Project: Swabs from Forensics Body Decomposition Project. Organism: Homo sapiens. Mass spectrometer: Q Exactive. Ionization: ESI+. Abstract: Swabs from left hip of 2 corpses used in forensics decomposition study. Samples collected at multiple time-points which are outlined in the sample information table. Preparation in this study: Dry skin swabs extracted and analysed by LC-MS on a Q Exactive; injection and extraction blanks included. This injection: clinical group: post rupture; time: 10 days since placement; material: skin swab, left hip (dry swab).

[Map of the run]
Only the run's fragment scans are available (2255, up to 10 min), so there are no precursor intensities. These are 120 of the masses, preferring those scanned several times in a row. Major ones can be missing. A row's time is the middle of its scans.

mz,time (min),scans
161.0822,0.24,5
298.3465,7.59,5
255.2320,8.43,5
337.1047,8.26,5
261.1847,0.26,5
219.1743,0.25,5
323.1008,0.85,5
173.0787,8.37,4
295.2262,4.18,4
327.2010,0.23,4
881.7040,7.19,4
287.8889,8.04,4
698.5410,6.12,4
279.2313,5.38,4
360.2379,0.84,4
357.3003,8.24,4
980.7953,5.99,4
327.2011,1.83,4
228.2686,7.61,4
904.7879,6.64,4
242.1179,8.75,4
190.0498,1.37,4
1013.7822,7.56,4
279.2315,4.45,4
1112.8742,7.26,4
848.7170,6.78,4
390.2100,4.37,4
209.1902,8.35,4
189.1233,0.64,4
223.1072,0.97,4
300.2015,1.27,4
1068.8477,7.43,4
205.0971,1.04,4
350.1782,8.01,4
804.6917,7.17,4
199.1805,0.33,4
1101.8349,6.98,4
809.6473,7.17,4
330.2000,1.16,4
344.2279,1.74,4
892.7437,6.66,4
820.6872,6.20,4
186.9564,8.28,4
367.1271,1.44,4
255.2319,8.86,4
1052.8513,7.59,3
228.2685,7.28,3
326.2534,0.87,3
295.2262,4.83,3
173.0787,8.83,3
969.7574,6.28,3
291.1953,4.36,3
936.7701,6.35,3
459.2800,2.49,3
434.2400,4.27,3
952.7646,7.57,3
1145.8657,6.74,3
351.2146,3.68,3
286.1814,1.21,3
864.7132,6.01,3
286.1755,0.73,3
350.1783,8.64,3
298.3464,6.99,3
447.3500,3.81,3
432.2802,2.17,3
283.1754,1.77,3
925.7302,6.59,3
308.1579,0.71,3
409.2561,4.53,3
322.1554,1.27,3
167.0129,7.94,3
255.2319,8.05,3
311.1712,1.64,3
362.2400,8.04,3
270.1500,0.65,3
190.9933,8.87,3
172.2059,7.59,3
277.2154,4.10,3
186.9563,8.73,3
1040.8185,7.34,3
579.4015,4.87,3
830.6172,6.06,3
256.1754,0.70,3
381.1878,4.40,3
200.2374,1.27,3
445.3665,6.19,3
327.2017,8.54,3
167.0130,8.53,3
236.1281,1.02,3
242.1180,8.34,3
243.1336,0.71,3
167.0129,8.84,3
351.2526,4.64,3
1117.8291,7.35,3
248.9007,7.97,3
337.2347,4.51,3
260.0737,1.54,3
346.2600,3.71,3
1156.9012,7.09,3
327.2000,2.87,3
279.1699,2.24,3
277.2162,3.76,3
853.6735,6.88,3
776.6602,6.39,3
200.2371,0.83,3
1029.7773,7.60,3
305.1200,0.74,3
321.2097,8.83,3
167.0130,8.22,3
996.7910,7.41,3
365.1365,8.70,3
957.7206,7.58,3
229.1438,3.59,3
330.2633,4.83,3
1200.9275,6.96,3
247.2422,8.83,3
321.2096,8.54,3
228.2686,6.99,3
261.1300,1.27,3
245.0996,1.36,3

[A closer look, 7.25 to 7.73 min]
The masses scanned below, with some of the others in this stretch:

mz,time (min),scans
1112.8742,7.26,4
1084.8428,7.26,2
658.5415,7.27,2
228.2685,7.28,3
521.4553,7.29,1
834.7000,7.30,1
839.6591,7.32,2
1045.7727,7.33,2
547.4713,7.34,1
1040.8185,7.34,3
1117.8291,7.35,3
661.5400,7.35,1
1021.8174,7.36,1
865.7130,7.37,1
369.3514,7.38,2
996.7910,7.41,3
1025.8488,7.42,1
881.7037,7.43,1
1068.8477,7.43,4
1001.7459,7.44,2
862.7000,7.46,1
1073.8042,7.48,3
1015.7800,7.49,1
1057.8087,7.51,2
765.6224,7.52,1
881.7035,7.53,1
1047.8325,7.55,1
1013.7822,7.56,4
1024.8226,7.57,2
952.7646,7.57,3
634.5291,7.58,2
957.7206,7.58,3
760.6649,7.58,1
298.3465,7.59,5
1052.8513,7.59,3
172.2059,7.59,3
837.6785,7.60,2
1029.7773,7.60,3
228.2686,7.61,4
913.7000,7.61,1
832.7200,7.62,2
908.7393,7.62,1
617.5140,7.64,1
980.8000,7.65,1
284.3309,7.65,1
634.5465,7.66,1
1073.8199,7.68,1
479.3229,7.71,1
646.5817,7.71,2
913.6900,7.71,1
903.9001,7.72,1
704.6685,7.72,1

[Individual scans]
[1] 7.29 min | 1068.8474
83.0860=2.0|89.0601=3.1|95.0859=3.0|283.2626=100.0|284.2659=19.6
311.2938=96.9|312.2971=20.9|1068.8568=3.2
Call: Likely CCCCCCCCCCCCCCCCCC(=O)OCCOCCOCCOCCOCCOCCOCCOCCOCCOCCOCCOCCOC(=O)CCCCCCCCCCCCCCC or a close isomer (C58H114O15, [M+NH4]+).
Annotated peaks:
  283.2626: C18H35O2+
  311.2938: C20H39O2+
  1068.8568: precursor

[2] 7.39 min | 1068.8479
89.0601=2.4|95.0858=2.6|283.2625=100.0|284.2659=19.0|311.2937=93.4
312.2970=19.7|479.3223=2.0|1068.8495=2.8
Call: Tentatively CCCCCCCCCCCCCCCCCC(=O)OCCOCCOCCOCCOCCOCCOCCOCCOCCOCCOCCOCCOC(=O)CCCCCCCCCCCCCCC or a related isomer (C58H114O15, [M+NH4]+). This scan alone may not settle the call.
Annotated peaks:
  283.2625: C18H35O2+
  311.2937: C20H39O2+
  1068.8495: precursor

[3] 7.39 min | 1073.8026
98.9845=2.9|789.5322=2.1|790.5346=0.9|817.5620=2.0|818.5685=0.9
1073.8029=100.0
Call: Appears at about the same time as scan 1, and together they fit one molecule, C58H114O15, as [M+NH4]+ there and [M+Na]+ here. Tentatively CCCCCCCCCCCCCCCCCC(=O)OCCOCCOCCOCCOCCOCCOCCOCCOCCOCCOCCOCCOC(=O)CCCCCCCCCCCCCCC or a related isomer (C58H114O15, [M+Na]+). This scan alone may not settle the call.
Annotated peaks:
  789.5322: C40H78NaO13+
  817.5620: C42H82NaO13+
  1073.8029: precursor

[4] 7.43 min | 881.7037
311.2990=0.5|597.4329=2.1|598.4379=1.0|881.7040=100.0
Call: Tentative composition C50H98NaO10+. This scan alone may not settle the call.
Annotated peaks:
  597.4329: C32H62NaO8+
  881.7040: precursor
Candidates for C50H98O10 [M+Na]+, with the chance of each:
  CCCCCCCCCCCCCCCCCC(=O)OCCOCCOCCOCCOCCOCCOCCOC(=O)CCCCCCCCCCCCCCCCC: 0.28
  CCCCCCCCCCCCCCCCCC(=O)OCC(COCCOCCOCCOCCOCCOC)OC(=O)CCCCCCCCCCCCCCCCC: 0.03
  not listed: 0.69

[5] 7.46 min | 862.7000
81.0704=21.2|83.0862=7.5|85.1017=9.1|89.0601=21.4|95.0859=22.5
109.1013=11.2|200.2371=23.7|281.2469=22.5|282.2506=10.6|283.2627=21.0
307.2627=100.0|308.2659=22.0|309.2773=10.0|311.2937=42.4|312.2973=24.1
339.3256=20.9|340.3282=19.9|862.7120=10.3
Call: Small ions: 109.1013 C8H13+, 95.0859 C7H11+, 89.0601 C4H9O2+, 85.1017 C6H13+, 83.0862 C6H11+, 81.0704 C6H9+.

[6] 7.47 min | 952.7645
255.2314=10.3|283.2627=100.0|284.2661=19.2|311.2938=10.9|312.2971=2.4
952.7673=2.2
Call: Ion C52H106NO13+, likely [M+NH4]+ of C52H102O13; structure open. Class: Glycerolipids.
Annotated peaks:
  255.2314: C16H31O2+
  283.2627: C18H35O2+
  311.2938: C20H39O2+
  952.7673: precursor
Candidates for C52H102O13 [M+NH4]+, with the chance of each:
  CCCCCCCCCCCCCCCC(=O)OCCOCCOCCOCCOCCOCCOCCOCCOCCOCCOC(=O)CCCCCCCCCCCCCCC: 0.45
  CCCCCCCCCCCCCCCCCC(=O)OCCOCCOCCOCCOCCOCCOCCOCCOCCOCCOC(=O)CCCCCCCCCCCCC (in silico): 0.06
  not listed: 0.49

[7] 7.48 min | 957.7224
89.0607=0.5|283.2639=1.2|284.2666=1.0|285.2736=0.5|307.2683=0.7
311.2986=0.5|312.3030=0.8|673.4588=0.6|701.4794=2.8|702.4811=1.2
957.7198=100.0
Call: Appears at about the same time as scan 6, and the two masses fit one molecule, C52H102O13, as [M+NH4]+ there and [M+Na]+ here. So this ion is probably C52H102NaO13+.
Annotated peaks:
  283.2639: C18H35O2+
  701.4794: C36H70NaO11+
  957.7198: precursor

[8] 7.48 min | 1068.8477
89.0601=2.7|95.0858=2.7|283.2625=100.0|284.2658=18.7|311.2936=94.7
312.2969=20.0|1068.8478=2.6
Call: Likely CCCCCCCCCCCCCCCCCC(=O)OCCOCCOCCOCCOCCOCCOCCOCCOCCOCCOCCOCCOC(=O)CCCCCCCCCCCCCCC or a close isomer (C58H114O15, [M+NH4]+).
Annotated peaks:
  283.2625: C18H35O2+
  311.2936: C20H39O2+
  1068.8478: precursor

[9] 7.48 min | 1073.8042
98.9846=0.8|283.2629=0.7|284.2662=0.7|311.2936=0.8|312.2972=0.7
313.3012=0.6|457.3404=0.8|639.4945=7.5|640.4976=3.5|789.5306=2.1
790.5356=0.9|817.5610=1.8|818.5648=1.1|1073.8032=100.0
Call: Elutes with scan 1, and together they fit one molecule, C58H114O15, as [M+NH4]+ there and [M+Na]+ here. So this ion is probably C58H114NaO15+.

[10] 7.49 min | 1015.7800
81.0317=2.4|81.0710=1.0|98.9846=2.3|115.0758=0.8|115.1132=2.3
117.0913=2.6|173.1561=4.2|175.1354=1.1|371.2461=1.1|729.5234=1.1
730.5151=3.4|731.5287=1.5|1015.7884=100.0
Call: Small ions: 115.0758 C6H11O2+, 81.0710 C6H9+.

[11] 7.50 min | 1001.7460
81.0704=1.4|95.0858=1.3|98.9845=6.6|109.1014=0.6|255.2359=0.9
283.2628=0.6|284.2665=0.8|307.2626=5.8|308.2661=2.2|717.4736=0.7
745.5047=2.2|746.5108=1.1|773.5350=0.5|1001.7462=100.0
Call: Small ions: 109.1014 C8H13+, 95.0858 C7H11+, 81.0704 C6H9+.

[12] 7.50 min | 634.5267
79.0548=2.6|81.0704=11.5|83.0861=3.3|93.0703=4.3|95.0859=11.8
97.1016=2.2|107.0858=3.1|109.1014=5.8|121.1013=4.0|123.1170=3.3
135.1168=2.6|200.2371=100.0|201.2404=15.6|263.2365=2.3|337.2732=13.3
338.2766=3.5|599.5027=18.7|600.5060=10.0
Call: Small ions: 109.1014 C8H13+, 95.0859 C7H11+, 81.0704 C6H9+.

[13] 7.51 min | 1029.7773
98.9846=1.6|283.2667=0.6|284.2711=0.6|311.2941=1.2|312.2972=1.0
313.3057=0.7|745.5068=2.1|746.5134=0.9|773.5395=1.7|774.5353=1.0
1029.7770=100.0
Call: Tentatively CCCCCCCCCCCCCCCCCC(=O)OCCOCCOCCOCCOCCOCCOCCOCCOCCOCCOCCOC(=O)CCCCCCCCCCCCCCC or a related isomer (C56H110O14, [M+Na]+).
Annotated peaks:
  311.2941: C20H39O2+
  745.5068: C38H74NaO12+
  773.5395: C40H78NaO12+
  1029.7770: precursor

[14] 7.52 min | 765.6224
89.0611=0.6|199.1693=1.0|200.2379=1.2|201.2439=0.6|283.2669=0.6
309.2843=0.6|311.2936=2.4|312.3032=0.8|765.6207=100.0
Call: Likely CCCCCCCCCCCCCCCCCC(=O)OCCOCCOCCOCCOCCOC(=O)CCCCCCCCCCCCCCC or a close isomer (C44H86O8, [M+Na]+). Another ion of the same compound would help confirm this.
Annotated peaks:
  199.1693: C12H23O2+
  311.2936: C20H39O2+
  765.6207: precursor

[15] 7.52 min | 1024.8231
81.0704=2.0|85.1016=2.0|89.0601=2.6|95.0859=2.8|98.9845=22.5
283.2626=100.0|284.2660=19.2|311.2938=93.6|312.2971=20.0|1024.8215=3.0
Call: Comes out with scan 13, and the two masses fit one molecule, C56H110O14, as [M+Na]+ there and [M+NH4]+ here. That would make the ion C56H114NO14+.
Annotated peaks:
  283.2626: C18H35O2+
  311.2938: C20H39O2+
  1024.8215: precursor
Candidates for C56H110O14 [M+NH4]+, with the chance of each:
  CCCCCCCCCCCCCCCCCC(=O)OCCOCCOCCOCCOCCOCCOCCOCCOCCOCCOCCOC(=O)CCCCCCCCCCCCCCC: 0.53
  not listed: 0.47

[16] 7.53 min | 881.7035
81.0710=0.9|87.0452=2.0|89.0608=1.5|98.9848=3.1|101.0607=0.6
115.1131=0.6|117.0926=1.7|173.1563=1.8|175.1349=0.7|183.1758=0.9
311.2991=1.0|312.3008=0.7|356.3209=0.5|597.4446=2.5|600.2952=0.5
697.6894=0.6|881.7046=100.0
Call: Small ions: 101.0607 C5H9O2+, 89.0608 C4H9O2+, 81.0710 C6H9+.

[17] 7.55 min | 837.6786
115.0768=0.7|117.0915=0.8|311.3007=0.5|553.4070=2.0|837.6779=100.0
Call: Tentative composition C48H94NaO9+.
Annotated peaks:
  117.0915: C6H13O2+
  553.4070: C30H58NaO7+
  837.6779: precursor
Candidates for C48H94O9 [M+Na]+, with the chance of each:
  CCCCCCCCCCCCCCCCCC(=O)OCCOCCOCCOCCOCCOCCOC(=O)CCCCCCCCCCCCCCCCC: 0.12
  not listed: 0.88

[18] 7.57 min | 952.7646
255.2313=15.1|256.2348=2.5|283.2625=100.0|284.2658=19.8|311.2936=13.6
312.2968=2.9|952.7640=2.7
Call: Ion C52H106NO13+, likely [M+NH4]+ of C52H102O13; structure open. Class: Glycerolipids.
Annotated peaks:
  255.2313: C16H31O2+
  283.2625: C18H35O2+
  311.2936: C20H39O2+
  952.7640: precursor
Candidates for C52H102O13 [M+NH4]+, with the chance of each:
  CCCCCCCCCCCCCCCC(=O)OCCOCCOCCOCCOCCOCCOCCOCCOCCOCCOC(=O)CCCCCCCCCCCCCCC: 0.45
  CCCCCCCCCCCCCCCCCC(=O)OCCOCCOCCOCCOCCOCCOCCOCCOCCOCCOC(=O)CCCCCCCCCCCCC (in silico): 0.06
  not listed: 0.49

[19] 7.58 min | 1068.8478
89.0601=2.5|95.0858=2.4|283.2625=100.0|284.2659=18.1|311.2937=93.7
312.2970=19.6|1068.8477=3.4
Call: Likely CCCCCCCCCCCCCCCCCC(=O)OCCOCCOCCOCCOCCOCCOCCOCCOCCOCCOCCOCCOC(=O)CCCCCCCCCCCCCCC or a close isomer (C58H114O15, [M+NH4]+).
Annotated peaks:
  283.2625: C18H35O2+
  311.2937: C20H39O2+
  1068.8477: precursor

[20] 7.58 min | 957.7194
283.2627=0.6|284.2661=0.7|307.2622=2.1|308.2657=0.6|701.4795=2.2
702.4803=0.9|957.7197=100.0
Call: Elutes with scan 6, and the two masses fit one molecule, C52H102O13, as [M+NH4]+ there and [M+Na]+ here. The ion is then C52H102NaO13+.
Annotated peaks:
  283.2627: C18H35O2+
  701.4795: C36H70NaO11+
  957.7197: precursor

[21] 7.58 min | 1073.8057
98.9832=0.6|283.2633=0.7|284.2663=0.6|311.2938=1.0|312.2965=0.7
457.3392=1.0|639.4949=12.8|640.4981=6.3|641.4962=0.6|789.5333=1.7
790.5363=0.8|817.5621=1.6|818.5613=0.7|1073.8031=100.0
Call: This mass peaks at the same time as that of scan 1, and together they fit one molecule, C58H114O15, as [M+NH4]+ there and [M+Na]+ here. The ion is then C58H114NaO15+.

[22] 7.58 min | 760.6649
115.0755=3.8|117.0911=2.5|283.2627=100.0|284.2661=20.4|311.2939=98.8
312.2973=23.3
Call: Comes out with scan 14, and together they fit one molecule, C44H86O8, as [M+Na]+ there and [M+NH4]+ here. Likely CCCCCCCCCCCCCCCCCC(=O)OCCOCCOCCOCCOCCOC(=O)CCCCCCCCCCCCCCC or a close isomer (C44H86O8, [M+NH4]+). Class: Glycerolipids.
Annotated peaks:
  283.2627: C18H35O2+
  311.2939: C20H39O2+

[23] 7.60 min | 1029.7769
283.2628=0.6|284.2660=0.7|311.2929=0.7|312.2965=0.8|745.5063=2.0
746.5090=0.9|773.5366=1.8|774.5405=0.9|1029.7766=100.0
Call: Tentatively CCCCCCCCCCCCCCCCCC(=O)OCCOCCOCCOCCOCCOCCOCCOCCOCCOCCOCCOC(=O)CCCCCCCCCCCCCCC or a related isomer (C56H110O14, [M+Na]+).
Annotated peaks:
  283.2628: C18H35O2+
  745.5063: C38H74NaO12+
  773.5366: C40H78NaO12+
  1029.7766: precursor

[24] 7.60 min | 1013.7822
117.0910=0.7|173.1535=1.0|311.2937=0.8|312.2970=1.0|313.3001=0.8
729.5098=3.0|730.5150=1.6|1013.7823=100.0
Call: Tentative composition C56H110NaO13+.
Annotated peaks:
  117.0910: C6H13O2+
  173.1535: C10H21O2+
  311.2937: C20H39O2+
  729.5098: C38H74NaO11+
  1013.7823: precursor
Candidates for C56H110O13 [M+Na]+, with the chance of each:
  CCCCCCCCCCCCCCCCCC(=O)OCCOCCOCCOCCOCCOCCOCCOCCOCCOCCOC(=O)CCCCCCCCCCCCCCCCC: 0.46
  not listed: 0.54

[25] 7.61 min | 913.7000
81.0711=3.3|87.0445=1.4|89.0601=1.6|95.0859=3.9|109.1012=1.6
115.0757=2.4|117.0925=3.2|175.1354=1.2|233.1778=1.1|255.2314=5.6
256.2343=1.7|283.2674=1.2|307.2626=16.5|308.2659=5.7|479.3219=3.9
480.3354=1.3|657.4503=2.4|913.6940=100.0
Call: Tentative composition C50H98NaO12+. Another ion of the same compound would help confirm this.
Annotated peaks:
  87.0445: C4H7O2+
  95.0859: C7H11+
  109.1012: C8H13+
  115.0757: C6H11O2+
  255.2314: C16H31O2+
  479.3219: C24H47O9+
  913.6940: precursor

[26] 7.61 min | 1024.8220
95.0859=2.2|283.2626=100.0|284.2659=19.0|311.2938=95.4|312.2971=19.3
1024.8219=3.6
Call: Elutes with scan 13, and the two masses fit one molecule, C56H110O14, as [M+Na]+ there and [M+NH4]+ here. The ion is then C56H114NO14+.
Annotated peaks:
  283.2626: C18H35O2+
  311.2938: C20H39O2+
  1024.8219: precursor
Candidates for C56H110O14 [M+NH4]+, with the chance of each:
  CCCCCCCCCCCCCCCCCC(=O)OCCOCCOCCOCCOCCOCCOCCOCCOCCOCCOCCOC(=O)CCCCCCCCCCCCCCC: 0.53
  not listed: 0.47

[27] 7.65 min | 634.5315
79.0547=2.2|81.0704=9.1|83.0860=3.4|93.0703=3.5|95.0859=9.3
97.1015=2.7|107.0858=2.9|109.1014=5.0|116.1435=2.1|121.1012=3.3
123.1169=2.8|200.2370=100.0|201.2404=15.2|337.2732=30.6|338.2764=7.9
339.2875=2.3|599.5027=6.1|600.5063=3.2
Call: Small ions: 109.1014 C8H13+, 95.0859 C7H11+, 81.0704 C6H9+.

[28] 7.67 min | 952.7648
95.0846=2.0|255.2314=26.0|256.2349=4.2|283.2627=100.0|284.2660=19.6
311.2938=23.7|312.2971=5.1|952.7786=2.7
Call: Ion C52H106NO13+, likely [M+NH4]+ of C52H102O13; structure open. Class: Glycerolipids.
Annotated peaks:
  255.2314: C16H31O2+
  283.2627: C18H35O2+
  311.2938: C20H39O2+
  952.7786: precursor
Candidates for C52H102O13 [M+NH4]+, with the chance of each:
  CCCCCCCCCCCCCCCC(=O)OCCOCCOCCOCCOCCOCCOCCOCCOCCOCCOC(=O)CCCCCCCCCCCCCCC: 0.45
  CCCCCCCCCCCCCCCCCC(=O)OCCOCCOCCOCCOCCOCCOCCOCCOCCOCCOC(=O)CCCCCCCCCCCCC (in silico): 0.06
  not listed: 0.49

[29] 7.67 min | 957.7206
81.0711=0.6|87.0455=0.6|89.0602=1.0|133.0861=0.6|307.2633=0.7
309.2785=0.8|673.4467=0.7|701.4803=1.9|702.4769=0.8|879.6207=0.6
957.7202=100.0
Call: Comes out with scan 6, and together they fit one molecule, C52H102O13, as [M+NH4]+ there and [M+Na]+ here. That would make the ion C52H102NaO13+.
Annotated peaks:
  307.2633: C20H35O2+
  673.4467: C34H66NaO11+
  701.4803: C36H70NaO11+
  957.7202: precursor

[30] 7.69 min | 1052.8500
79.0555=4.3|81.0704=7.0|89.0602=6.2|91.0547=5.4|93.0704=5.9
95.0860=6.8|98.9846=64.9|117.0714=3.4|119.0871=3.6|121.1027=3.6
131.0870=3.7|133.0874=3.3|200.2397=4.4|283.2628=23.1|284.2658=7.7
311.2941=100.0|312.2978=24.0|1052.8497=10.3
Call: Small ions: 95.0860 C7H11+, 93.0704 C7H9+, 91.0547 C7H7+, 89.0602 C4H9O2+, 81.0704 C6H9+.

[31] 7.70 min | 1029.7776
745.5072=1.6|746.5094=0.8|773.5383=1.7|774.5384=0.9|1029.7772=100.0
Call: Tentatively CCCCCCCCCCCCCCCCCC(=O)OCCOCCOCCOCCOCCOCCOCCOCCOCCOCCOCCOC(=O)CCCCCCCCCCCCCCC or a related isomer (C56H110O14, [M+Na]+). This scan alone may not settle the call.
Annotated peaks:
  745.5072: C38H74NaO12+
  773.5383: C40H78NaO12+
  1029.7772: precursor

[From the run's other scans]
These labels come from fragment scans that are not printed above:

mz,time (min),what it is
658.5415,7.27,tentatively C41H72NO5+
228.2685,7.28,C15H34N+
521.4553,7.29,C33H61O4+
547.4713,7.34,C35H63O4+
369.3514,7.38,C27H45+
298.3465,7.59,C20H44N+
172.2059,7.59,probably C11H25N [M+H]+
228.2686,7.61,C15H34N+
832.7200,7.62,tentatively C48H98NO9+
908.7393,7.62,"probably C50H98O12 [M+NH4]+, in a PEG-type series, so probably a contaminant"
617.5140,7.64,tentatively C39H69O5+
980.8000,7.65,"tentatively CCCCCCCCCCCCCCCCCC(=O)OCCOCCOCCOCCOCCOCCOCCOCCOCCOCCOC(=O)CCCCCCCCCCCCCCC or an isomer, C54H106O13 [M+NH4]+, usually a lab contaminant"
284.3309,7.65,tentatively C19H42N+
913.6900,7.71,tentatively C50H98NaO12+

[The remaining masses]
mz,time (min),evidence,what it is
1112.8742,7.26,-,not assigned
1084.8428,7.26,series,"probably an ethoxylated polymer, one of a series with steps of C2H4O"
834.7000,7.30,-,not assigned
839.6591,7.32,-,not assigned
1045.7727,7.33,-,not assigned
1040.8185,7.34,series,"probably an ethoxylated polymer, one of a series with steps of C2H4O"
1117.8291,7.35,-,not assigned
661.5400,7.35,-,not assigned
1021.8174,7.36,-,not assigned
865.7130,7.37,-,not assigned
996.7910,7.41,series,"probably an ethoxylated polymer, one of a series with steps of C2H4O"
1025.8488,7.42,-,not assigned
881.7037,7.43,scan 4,tentatively C50H98NaO10+
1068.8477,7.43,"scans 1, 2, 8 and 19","likely CCCCCCCCCCCCCCCCCC(=O)OCCOCCOCCOCCOCCOCCOCCOCCOCCOCCOCCOCCOC(=O)CCCCCCCCCCCCCCC or an isomer, C58H114O15 [M+NH4]+, usually a lab contaminant"
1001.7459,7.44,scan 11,not assigned
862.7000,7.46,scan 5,not assigned
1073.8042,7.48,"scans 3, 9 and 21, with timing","probably [M+Na]+ of the molecule that gives 1068.8477 (C58H114O15), usually a lab contaminant"
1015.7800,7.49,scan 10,not assigned
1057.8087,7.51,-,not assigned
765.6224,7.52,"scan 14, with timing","probably [M+Na]+ of the molecule that gives 760.6649 (C44H86O8), usually a lab contaminant"
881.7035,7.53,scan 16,not assigned
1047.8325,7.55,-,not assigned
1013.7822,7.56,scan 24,tentatively C56H110NaO13+
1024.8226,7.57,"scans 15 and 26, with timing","probably [M+NH4]+ of the molecule that gives 1029.7773 (C56H110O14), usually a lab contaminant"
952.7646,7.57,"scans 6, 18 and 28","probably C52H102O13 [M+NH4]+, in a PEG-type series, so probably a contaminant"
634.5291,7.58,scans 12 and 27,not assigned
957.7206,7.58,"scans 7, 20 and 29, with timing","probably [M+Na]+ of the molecule that gives 952.7646 (C52H102O13), in a PEG-type series, so probably a contaminant"
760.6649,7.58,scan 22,"likely CCCCCCCCCCCCCCCCCC(=O)OCCOCCOCCOCCOCCOC(=O)CCCCCCCCCCCCCCC or an isomer, C44H86O8 [M+NH4]+, usually a lab contaminant"
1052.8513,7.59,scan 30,not assigned
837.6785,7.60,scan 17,tentatively C48H94NaO9+
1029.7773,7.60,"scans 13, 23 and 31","tentatively CCCCCCCCCCCCCCCCCC(=O)OCCOCCOCCOCCOCCOCCOCCOCCOCCOCCOCCOC(=O)CCCCCCCCCCCCCCC or an isomer, C56H110O14 [M+Na]+, usually a lab contaminant"
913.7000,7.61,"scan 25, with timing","probably [M+Na]+ of the molecule that gives 908.7393 (C50H98O12), in a PEG-type series, so probably a contaminant"
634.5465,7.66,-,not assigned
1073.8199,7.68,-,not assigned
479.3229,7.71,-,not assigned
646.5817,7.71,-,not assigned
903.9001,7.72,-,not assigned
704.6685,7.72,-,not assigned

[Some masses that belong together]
- At 7.43 min, 2 masses probably come from one molecule, likely CCCCCCCCCCCCCCCCCC(=O)OCCOCCOCCOCCOCCOCCOCCOCCOCCOCCOCCOCCOC(=O)CCCCCCCCCCCCCCC or an isomer (C58H114O15), usually a lab contaminant: 1068.8477 [M+NH4]+ and 1073.8042 [M+Na]+.
- At 7.57 min, 2 masses probably come from one molecule, C52H102O13, in a PEG-type series, so probably a contaminant: 952.7646 [M+NH4]+ and 957.7206 [M+Na]+.
- At 7.58 min, 2 masses probably come from one molecule, likely CCCCCCCCCCCCCCCCCC(=O)OCCOCCOCCOCCOCCOC(=O)CCCCCCCCCCCCCCC or an isomer (C44H86O8), usually a lab contaminant: 760.6649 [M+NH4]+ and 765.6224 [M+Na]+.
- At 7.60 min, 2 masses probably come from one molecule, tentatively CCCCCCCCCCCCCCCCCC(=O)OCCOCCOCCOCCOCCOCCOCCOCCOCCOCCOCCOC(=O)CCCCCCCCCCCCCCC or an isomer (C56H110O14), usually a lab contaminant: 1029.7773 [M+Na]+ and 1024.8226 [M+NH4]+.
- At 7.62 min, 2 masses probably come from one molecule, C50H98O12, in a PEG-type series, so probably a contaminant: 908.7393 [M+NH4]+ and 913.7000 [M+Na]+.